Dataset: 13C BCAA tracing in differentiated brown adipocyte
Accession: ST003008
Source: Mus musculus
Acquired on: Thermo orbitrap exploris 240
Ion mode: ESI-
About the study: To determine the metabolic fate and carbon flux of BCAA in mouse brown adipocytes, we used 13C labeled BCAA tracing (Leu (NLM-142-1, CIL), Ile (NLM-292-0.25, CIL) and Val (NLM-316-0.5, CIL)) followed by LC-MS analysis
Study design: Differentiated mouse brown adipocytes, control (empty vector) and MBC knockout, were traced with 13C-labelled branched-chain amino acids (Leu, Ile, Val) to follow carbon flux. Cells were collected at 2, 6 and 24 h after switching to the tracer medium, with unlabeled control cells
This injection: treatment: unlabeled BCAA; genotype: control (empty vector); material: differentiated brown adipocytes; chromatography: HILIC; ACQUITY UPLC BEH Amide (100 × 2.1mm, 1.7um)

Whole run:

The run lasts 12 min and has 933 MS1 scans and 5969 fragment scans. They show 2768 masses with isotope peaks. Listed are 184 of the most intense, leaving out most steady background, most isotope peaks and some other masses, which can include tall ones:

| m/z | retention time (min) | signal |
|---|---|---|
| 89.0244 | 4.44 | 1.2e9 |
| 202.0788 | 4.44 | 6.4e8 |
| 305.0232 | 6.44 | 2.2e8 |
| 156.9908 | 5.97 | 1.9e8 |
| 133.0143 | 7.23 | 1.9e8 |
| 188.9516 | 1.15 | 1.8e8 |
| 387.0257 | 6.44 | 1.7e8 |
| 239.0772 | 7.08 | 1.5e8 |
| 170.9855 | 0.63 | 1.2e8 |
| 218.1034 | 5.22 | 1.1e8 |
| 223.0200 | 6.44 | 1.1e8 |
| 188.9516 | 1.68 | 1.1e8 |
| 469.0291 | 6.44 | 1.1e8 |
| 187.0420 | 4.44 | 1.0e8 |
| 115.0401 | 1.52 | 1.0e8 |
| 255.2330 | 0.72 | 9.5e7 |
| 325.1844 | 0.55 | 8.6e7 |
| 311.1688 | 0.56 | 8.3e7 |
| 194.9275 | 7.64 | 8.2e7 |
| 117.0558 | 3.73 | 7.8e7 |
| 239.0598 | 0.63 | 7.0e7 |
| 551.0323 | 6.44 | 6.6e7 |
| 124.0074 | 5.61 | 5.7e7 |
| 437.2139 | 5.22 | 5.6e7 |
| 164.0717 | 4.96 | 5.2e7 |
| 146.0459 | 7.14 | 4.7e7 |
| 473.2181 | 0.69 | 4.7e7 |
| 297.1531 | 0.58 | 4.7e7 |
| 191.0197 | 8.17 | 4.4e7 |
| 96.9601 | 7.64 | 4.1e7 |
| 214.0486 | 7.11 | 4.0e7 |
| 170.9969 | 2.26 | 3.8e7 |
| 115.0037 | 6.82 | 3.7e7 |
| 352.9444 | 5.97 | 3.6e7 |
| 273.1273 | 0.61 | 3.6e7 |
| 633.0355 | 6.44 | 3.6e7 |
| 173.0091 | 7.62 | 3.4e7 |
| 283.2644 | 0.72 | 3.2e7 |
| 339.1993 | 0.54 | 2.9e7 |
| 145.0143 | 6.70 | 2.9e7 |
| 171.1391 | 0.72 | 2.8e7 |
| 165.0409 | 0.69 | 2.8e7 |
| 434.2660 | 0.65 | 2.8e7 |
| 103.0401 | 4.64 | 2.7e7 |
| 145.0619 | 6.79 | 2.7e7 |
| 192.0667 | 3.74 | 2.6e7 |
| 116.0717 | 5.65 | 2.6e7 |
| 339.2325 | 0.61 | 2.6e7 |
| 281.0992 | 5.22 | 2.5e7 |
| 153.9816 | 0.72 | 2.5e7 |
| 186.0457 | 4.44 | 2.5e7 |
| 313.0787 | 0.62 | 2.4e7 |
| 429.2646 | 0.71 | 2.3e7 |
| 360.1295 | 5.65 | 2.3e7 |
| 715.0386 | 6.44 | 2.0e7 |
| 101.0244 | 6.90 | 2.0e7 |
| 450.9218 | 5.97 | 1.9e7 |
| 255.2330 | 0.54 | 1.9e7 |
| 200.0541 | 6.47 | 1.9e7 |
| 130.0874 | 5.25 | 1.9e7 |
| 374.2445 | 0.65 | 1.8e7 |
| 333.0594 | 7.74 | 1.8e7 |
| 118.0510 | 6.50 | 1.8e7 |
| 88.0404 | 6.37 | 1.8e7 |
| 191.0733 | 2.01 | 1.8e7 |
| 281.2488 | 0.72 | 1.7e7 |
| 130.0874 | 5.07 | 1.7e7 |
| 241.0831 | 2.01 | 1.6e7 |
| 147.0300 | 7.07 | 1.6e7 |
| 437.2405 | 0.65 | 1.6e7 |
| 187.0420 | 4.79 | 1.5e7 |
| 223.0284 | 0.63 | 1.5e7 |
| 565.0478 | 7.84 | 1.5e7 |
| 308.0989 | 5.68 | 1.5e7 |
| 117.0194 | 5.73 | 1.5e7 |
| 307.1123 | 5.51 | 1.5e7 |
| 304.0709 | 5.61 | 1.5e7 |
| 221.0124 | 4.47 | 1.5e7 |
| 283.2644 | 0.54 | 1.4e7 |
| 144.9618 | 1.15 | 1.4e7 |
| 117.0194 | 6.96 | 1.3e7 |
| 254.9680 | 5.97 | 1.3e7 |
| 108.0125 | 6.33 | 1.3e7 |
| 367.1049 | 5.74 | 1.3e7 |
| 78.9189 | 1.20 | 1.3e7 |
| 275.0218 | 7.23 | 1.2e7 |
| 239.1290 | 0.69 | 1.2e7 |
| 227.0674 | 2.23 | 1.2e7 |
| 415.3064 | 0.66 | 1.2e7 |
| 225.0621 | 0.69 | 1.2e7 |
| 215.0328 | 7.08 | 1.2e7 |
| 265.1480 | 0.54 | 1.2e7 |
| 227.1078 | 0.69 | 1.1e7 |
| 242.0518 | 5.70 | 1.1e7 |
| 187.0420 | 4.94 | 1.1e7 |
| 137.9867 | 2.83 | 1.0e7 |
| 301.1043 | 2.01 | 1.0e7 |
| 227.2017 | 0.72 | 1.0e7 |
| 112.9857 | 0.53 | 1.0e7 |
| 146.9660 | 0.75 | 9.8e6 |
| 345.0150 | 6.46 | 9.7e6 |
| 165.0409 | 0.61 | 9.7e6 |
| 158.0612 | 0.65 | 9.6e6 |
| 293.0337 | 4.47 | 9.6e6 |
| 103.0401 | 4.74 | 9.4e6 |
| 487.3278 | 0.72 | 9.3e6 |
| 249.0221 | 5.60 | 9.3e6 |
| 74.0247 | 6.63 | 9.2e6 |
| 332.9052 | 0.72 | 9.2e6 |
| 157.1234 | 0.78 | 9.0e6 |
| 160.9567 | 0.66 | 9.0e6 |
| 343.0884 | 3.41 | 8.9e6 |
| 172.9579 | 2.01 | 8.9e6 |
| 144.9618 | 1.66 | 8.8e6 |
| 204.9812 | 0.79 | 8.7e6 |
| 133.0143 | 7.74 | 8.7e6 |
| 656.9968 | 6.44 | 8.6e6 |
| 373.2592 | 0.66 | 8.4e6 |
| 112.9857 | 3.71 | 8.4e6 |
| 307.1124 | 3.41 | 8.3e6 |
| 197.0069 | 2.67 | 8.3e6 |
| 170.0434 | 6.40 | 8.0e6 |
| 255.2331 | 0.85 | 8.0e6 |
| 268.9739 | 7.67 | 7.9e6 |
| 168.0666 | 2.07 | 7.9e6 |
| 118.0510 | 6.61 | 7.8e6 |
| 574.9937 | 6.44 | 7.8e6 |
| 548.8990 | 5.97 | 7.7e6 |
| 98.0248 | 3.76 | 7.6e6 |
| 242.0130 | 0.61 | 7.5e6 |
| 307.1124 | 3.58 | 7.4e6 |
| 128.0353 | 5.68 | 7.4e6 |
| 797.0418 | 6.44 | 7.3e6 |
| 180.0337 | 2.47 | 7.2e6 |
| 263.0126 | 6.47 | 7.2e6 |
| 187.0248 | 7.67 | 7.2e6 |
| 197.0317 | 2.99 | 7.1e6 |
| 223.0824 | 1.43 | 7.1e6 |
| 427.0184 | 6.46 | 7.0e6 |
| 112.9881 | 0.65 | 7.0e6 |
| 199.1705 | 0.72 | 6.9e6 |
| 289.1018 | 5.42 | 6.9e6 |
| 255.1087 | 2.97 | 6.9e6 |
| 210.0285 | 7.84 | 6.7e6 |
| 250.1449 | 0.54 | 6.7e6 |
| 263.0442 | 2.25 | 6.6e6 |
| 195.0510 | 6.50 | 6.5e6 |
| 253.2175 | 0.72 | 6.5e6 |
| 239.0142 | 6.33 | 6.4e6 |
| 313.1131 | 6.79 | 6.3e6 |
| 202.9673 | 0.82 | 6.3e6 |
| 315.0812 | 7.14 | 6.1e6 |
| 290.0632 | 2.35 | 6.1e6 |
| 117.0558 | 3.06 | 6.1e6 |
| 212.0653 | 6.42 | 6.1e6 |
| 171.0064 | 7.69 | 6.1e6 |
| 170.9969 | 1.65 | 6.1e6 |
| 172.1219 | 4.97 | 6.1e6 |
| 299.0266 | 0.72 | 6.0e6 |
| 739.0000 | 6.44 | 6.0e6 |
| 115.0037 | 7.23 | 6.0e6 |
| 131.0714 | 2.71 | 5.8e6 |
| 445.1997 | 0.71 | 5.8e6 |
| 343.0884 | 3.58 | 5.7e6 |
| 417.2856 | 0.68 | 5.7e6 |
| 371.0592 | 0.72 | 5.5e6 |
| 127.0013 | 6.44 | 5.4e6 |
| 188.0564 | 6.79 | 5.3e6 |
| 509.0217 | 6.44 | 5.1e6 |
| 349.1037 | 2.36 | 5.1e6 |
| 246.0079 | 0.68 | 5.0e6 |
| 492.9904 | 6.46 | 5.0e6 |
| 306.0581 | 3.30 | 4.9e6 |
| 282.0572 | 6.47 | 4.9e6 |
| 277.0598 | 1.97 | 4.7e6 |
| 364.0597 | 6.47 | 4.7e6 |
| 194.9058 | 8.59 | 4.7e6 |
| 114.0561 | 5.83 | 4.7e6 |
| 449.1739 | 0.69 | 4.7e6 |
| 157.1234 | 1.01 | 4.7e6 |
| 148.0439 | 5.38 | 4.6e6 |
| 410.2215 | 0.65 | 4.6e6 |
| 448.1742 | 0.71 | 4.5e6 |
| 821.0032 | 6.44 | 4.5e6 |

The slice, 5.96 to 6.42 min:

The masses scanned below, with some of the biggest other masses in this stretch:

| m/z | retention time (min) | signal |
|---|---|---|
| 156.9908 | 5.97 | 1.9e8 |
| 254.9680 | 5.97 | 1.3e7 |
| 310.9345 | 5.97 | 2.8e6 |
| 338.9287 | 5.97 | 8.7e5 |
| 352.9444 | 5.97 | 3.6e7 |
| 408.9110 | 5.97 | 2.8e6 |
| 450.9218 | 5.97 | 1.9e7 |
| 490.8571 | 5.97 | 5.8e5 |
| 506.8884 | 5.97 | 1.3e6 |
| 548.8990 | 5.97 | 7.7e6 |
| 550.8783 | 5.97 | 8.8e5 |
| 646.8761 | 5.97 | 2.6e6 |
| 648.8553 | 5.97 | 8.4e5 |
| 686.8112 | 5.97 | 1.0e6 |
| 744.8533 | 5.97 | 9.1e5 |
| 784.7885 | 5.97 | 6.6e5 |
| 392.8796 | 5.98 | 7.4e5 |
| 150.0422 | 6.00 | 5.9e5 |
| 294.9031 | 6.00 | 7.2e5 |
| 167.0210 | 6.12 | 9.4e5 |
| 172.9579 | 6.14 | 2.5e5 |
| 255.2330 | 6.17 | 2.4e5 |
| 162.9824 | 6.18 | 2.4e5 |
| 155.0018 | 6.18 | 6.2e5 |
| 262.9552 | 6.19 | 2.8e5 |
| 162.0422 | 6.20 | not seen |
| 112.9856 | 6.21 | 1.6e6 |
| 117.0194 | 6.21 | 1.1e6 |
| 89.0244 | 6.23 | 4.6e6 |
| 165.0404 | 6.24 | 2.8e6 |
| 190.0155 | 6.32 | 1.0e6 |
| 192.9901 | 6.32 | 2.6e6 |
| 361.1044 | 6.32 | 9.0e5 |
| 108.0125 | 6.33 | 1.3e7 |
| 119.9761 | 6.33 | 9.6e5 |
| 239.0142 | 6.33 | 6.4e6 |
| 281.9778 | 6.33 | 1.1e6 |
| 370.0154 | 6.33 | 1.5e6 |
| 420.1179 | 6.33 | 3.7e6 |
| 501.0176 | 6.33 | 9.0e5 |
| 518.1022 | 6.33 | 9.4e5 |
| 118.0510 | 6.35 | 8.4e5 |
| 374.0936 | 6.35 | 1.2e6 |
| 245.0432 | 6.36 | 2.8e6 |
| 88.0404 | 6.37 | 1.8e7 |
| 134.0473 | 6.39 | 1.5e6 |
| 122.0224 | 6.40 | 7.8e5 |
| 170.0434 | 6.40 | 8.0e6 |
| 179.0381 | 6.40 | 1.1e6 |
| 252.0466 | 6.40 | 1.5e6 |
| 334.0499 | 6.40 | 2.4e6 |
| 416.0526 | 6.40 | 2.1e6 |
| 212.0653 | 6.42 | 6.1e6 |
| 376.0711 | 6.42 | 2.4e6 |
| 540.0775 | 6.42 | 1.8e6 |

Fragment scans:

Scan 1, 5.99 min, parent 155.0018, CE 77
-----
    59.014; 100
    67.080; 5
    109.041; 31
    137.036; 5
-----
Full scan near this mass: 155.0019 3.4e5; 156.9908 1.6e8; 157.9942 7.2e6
Best ion formula, uncertain: C3H7O5S-. This scan alone may not settle the call. Estimated probability 0.70.
Annotated peaks: 59.014 C2H3O2- (CH4O3S lost)

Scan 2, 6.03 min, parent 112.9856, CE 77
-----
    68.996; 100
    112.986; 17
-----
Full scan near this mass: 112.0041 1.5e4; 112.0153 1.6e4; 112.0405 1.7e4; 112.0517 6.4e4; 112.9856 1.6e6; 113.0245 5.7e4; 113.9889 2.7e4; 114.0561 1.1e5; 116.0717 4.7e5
Likely Trifluoroacetic acid, O=C(O)C(F)(F)F (C2HF3O2, [M-H]-). Estimated probability 0.82.
Annotated peaks: 68.996 CF3- (CO2 lost) | 112.986 precursor
Ranked candidates for C2HF3O2 [M-H]-: Trifluoroacetic acid, O=C(O)C(F)(F)F: 0.82 | not listed: 0.18

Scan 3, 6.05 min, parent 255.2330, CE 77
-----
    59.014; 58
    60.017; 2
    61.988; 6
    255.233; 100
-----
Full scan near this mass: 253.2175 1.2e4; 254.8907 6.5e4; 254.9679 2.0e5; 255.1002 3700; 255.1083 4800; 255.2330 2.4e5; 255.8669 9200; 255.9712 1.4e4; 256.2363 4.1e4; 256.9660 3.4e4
The ion is C16H31O2-. Estimated probability 1.00.
Annotated peaks: 59.014 C2H3O2- | 255.233 precursor

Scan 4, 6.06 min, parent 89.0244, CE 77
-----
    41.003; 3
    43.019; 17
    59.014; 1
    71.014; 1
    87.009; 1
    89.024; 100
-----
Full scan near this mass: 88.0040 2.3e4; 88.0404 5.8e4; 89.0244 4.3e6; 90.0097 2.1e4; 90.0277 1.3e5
The ion is C3H5O3-. Estimated probability 1.00.
Annotated peaks: 41.003 C2HO- (CH4O2 lost) | 43.019 C2H3O- (CH2O2 lost) | 59.014 C2H3O2- (CH2O lost) | 71.014 C3H3O2- (H2O lost) | 89.024 precursor

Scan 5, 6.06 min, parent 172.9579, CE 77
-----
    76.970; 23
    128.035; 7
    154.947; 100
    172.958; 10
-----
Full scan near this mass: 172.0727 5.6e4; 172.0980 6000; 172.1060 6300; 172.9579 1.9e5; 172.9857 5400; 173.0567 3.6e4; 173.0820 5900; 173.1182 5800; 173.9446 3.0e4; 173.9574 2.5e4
Likely inorganic or metal-containing ion. Estimated probability 0.80.

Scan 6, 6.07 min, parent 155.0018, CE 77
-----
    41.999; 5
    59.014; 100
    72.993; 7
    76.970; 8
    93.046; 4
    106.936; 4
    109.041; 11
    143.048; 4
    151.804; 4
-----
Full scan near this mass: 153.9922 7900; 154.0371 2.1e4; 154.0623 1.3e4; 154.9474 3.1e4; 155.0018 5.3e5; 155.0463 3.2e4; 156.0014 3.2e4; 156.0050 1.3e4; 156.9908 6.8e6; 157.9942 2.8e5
Best ion formula, uncertain: C3H7O5S-. This scan alone may not settle the call. Estimated probability 0.70.
Annotated peaks: 59.014 C2H3O2- (CH4O3S lost) | 72.993 C2HO3- | 76.970 CHO2S- (C2H6O3 lost)

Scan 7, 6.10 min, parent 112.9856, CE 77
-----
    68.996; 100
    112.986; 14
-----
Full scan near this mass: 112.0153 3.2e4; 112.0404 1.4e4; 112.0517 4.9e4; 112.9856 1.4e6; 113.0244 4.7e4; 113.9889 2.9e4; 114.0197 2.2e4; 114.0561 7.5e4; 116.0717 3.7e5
Likely Trifluoroacetic acid, O=C(O)C(F)(F)F (C2HF3O2, [M-H]-). Estimated probability 0.82. Likely class: Carboxylic acids and derivatives.
Annotated peaks: 68.996 CF3- (CO2 lost) | 112.986 precursor
Ranked candidates for C2HF3O2 [M-H]-: Trifluoroacetic acid, O=C(O)C(F)(F)F: 0.82 | not listed: 0.18

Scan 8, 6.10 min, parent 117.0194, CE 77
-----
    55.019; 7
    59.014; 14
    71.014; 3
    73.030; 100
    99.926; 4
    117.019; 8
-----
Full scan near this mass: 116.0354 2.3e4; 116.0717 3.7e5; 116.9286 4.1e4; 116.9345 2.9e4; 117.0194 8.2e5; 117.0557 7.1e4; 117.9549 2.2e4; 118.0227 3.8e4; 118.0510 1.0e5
The ion is C4H5O4-. Estimated probability 1.00.
Annotated peaks: 55.019 C3H3O- (CH2O3 lost) | 59.014 C2H3O2- (C2H2O2 lost) | 73.030 C3H5O2- (CO2 lost) | 117.019 precursor

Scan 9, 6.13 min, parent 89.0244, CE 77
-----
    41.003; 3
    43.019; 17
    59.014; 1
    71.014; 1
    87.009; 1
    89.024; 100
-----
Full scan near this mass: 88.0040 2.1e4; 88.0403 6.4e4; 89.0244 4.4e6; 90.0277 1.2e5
The ion is C3H5O3-. Estimated probability 1.00.
Annotated peaks: 41.003 C2HO- (CH4O2 lost) | 43.019 C2H3O- (CH2O2 lost) | 59.014 C2H3O2- (CH2O lost) | 71.014 C3H3O2- (H2O lost) | 89.024 precursor

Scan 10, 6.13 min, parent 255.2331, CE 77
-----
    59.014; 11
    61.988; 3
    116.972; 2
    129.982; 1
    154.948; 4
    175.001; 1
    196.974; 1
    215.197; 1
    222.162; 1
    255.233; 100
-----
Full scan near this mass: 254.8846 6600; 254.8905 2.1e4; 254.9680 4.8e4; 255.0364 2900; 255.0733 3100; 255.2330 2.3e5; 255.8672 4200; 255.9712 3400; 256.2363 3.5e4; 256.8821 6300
Best ion formula, uncertain: C16H31O2-.

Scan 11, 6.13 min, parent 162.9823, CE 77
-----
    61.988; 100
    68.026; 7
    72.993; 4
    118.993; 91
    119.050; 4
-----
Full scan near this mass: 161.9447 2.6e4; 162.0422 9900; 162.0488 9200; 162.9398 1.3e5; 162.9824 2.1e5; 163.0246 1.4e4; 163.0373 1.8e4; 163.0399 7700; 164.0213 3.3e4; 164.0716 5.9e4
Best ion formula, uncertain: C3F5O2-. Much of the strong signal is not assigned to this ion.

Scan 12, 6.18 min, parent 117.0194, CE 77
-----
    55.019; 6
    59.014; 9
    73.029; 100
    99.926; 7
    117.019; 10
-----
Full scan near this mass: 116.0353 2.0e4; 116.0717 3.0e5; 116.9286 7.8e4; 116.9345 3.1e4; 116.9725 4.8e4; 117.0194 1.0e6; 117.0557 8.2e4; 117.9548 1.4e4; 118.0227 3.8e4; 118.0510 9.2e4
The ion is C4H5O4-. Estimated probability 1.00.
Annotated peaks: 55.019 C3H3O- (CH2O3 lost) | 59.014 C2H3O2- (C2H2O2 lost) | 73.029 C3H5O2- (CO2 lost) | 117.019 precursor

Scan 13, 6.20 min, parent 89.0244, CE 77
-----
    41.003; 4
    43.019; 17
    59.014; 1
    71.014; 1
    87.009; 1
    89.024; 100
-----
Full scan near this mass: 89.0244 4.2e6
The ion is C3H5O3-. Estimated probability 1.00.
Annotated peaks: 41.003 C2HO- (CH4O2 lost) | 43.019 C2H3O- (CH2O2 lost) | 59.014 C2H3O2- (CH2O lost) | 71.014 C3H3O2- (H2O lost) | 89.024 precursor

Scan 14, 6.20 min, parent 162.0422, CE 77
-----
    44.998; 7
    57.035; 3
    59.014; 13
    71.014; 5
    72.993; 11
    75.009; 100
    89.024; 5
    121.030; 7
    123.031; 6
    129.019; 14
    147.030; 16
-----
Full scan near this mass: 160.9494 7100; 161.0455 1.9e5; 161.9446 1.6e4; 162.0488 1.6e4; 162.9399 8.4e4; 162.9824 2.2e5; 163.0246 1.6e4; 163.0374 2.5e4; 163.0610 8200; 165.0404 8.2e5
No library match. Formula: undetermined. Small ions: 147.030 C5H7O5-, 129.019 C5H5O4-, 75.009 C2H3O3-, 72.993 C2HO3-, 71.014 C3H3O2-, 59.014 C2H3O2-.

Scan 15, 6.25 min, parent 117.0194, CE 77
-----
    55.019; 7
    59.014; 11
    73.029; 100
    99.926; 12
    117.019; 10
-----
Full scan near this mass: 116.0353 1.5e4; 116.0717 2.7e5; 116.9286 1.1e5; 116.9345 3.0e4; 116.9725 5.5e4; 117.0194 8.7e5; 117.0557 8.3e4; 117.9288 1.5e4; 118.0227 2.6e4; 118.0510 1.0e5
The ion is C4H5O4-. Estimated probability 1.00.
Annotated peaks: 55.019 C3H3O- (CH2O3 lost) | 59.014 C2H3O2- (C2H2O2 lost) | 73.029 C3H5O2- (CO2 lost) | 117.019 precursor

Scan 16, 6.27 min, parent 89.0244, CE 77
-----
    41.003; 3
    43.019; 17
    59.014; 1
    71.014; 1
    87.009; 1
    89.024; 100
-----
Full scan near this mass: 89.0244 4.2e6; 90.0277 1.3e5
The ion is C3H5O3-. Estimated probability 1.00.
Annotated peaks: 41.003 C2HO- (CH4O2 lost) | 43.019 C2H3O- (CH2O2 lost) | 59.014 C2H3O2- (CH2O lost) | 71.014 C3H3O2- (H2O lost) | 89.024 precursor

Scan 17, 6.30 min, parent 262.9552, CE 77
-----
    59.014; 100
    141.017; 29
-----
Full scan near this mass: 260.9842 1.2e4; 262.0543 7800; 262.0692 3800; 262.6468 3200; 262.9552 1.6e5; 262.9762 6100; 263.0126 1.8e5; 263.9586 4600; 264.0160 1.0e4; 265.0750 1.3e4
Probably not a sample metabolite as such: salt cluster ion, C4H4O6ClF3Na-. Estimated probability 0.96. The spectrum may be mixed.

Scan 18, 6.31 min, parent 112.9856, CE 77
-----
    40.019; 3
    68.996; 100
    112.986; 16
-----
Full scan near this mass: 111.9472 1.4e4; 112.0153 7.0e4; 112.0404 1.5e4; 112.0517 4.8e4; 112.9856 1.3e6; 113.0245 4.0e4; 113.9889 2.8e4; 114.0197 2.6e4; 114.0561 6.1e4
Likely Trifluoroacetic acid, O=C(O)C(F)(F)F (C2HF3O2, [M-H]-). Estimated probability 0.82. Likely class: Carboxylic acids and derivatives.
Annotated peaks: 68.996 CF3- (CO2 lost) | 112.986 precursor
Ranked candidates for C2HF3O2 [M-H]-: Trifluoroacetic acid, O=C(O)C(F)(F)F: 0.82 | not listed: 0.18

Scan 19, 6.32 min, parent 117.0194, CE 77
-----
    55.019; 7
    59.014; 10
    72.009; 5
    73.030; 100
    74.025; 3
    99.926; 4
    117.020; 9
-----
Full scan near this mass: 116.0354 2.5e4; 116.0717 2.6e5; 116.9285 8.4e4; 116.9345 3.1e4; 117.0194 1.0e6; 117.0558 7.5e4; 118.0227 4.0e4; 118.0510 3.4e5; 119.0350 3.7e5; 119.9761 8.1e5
The ion is C4H5O4-. Estimated probability 1.00.
Annotated peaks: 55.019 C3H3O- (CH2O3 lost) | 59.014 C2H3O2- (C2H2O2 lost) | 73.030 C3H5O2- (CO2 lost) | 117.020 precursor

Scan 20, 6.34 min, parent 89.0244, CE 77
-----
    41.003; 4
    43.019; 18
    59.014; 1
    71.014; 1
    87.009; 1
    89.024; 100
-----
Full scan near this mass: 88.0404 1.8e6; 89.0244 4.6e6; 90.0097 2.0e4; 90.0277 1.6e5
The ion is C3H5O3-. Estimated probability 1.00.
Annotated peaks: 41.003 C2HO- (CH4O2 lost) | 43.019 C2H3O- (CH2O2 lost) | 59.014 C2H3O2- (CH2O lost) | 71.014 C3H3O2- (H2O lost) | 89.024 precursor

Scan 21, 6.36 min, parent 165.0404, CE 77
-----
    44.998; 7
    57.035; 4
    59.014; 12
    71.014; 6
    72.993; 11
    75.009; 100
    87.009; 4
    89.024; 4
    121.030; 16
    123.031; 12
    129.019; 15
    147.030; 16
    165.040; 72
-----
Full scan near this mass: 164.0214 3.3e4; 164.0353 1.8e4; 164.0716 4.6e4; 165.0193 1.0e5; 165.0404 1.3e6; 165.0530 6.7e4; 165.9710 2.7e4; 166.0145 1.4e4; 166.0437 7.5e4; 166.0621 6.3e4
The ion is C5H9O6-. Estimated probability 1.00. Likely class: Organooxygen compounds.
Annotated peaks: 44.998 CHO2- | 59.014 C2H3O2- | 71.014 C3H3O2- (C2H6O4 lost) | 72.993 C2HO3- (C3H8O3 lost) | 75.009 C2H3O3- (C3H6O3 lost) | 89.024 C3H5O3- (C2H4O3 lost) | 129.019 C5H5O4- (2 H2O lost) | 147.030 C5H7O5- (H2O lost) | 165.040 precursor

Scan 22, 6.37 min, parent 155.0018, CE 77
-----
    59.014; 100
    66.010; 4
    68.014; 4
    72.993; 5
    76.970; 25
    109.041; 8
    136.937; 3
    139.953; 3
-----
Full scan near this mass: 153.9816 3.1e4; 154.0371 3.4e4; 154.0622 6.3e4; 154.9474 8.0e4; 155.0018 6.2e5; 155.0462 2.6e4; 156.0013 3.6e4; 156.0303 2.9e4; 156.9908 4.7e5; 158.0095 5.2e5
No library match. Formula candidates: C3H7O5S-, score 0.72. Top candidate: [M-H]- of C3H8O5S. If C3H7O5S-: peaks explained: 76.970 CHO2S-, 72.993 C2HO3-, 59.014 C2H3O2-.

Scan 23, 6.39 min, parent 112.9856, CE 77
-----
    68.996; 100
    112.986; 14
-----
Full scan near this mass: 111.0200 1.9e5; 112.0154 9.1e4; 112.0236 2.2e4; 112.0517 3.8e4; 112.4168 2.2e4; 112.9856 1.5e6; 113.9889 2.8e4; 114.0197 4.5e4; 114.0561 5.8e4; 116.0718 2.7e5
Likely Trifluoroacetic acid, O=C(O)C(F)(F)F (C2HF3O2, [M-H]-). Estimated probability 0.82. Likely class: Carboxylic acids and derivatives.
Annotated peaks: 68.996 CF3- (CO2 lost) | 112.986 precursor
Ranked candidates for C2HF3O2 [M-H]-: Trifluoroacetic acid, O=C(O)C(F)(F)F: 0.82 | not listed: 0.18

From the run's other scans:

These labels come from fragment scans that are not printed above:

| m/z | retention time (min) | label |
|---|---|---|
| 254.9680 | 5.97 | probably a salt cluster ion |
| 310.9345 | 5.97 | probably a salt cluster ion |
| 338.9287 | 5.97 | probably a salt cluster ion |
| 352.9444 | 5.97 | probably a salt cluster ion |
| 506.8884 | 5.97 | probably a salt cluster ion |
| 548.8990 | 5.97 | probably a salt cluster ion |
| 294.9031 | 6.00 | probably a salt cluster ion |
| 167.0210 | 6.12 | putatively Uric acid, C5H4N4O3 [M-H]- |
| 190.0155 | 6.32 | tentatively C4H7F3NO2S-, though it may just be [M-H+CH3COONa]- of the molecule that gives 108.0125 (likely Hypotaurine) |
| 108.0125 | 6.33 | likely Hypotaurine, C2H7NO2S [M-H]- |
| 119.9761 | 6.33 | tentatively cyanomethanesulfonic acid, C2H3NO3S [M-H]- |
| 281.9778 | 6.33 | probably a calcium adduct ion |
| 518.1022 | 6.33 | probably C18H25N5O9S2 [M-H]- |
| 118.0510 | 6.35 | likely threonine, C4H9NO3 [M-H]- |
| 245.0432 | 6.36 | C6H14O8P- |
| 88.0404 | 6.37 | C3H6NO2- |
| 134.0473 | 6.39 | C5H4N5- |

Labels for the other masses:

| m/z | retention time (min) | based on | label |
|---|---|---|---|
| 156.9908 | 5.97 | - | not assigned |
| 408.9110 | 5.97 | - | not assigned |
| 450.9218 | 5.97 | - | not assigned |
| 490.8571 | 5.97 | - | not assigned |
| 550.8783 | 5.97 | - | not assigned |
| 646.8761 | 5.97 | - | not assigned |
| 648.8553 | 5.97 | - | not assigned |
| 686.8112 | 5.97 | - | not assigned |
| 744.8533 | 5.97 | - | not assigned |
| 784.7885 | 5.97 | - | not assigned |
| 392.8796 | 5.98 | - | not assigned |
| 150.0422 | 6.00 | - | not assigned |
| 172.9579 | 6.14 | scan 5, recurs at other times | probably an inorganic or metal-containing ion (perhaps background, or a peak's tail) |
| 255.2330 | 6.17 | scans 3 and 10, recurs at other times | C16H31O2- (perhaps background, or a peak's tail) |
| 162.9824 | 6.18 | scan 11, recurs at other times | tentatively C3F5O2- (the spectrum may be mixed) (perhaps background, or a peak's tail) |
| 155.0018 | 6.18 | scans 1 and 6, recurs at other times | tentatively C3H7O5S- (perhaps background, or a peak's tail) |
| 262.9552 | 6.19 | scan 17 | probably a salt cluster ion |
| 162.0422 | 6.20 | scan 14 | not assigned |
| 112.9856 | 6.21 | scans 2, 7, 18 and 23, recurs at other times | likely Trifluoroacetic acid, C2HF3O2 [M-H]-, usually a lab contaminant (perhaps background, or a peak's tail) |
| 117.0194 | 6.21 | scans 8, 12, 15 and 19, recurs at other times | C4H5O4- (perhaps background, or a peak's tail) |
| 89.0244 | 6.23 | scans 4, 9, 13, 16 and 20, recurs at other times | C3H5O3- (perhaps background, or a peak's tail) |
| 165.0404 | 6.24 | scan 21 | C5H9O6- |
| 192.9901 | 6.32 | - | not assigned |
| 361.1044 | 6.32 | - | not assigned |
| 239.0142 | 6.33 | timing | probably [2M+Na-2H]- of the molecule that gives 108.0125 (likely Hypotaurine) |
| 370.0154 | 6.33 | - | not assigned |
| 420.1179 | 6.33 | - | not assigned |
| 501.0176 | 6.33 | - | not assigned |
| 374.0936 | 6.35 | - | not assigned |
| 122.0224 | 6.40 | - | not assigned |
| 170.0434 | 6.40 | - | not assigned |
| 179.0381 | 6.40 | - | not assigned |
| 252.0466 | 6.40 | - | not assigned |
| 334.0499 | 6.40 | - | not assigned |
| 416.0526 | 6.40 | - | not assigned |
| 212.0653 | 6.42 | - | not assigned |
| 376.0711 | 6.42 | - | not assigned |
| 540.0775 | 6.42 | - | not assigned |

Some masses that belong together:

- At 6.33 min, 2 masses probably come from one molecule, likely Hypotaurine (C2H7NO2S): 108.0125 [M-H]- and 239.0142 [2M+Na-2H]-.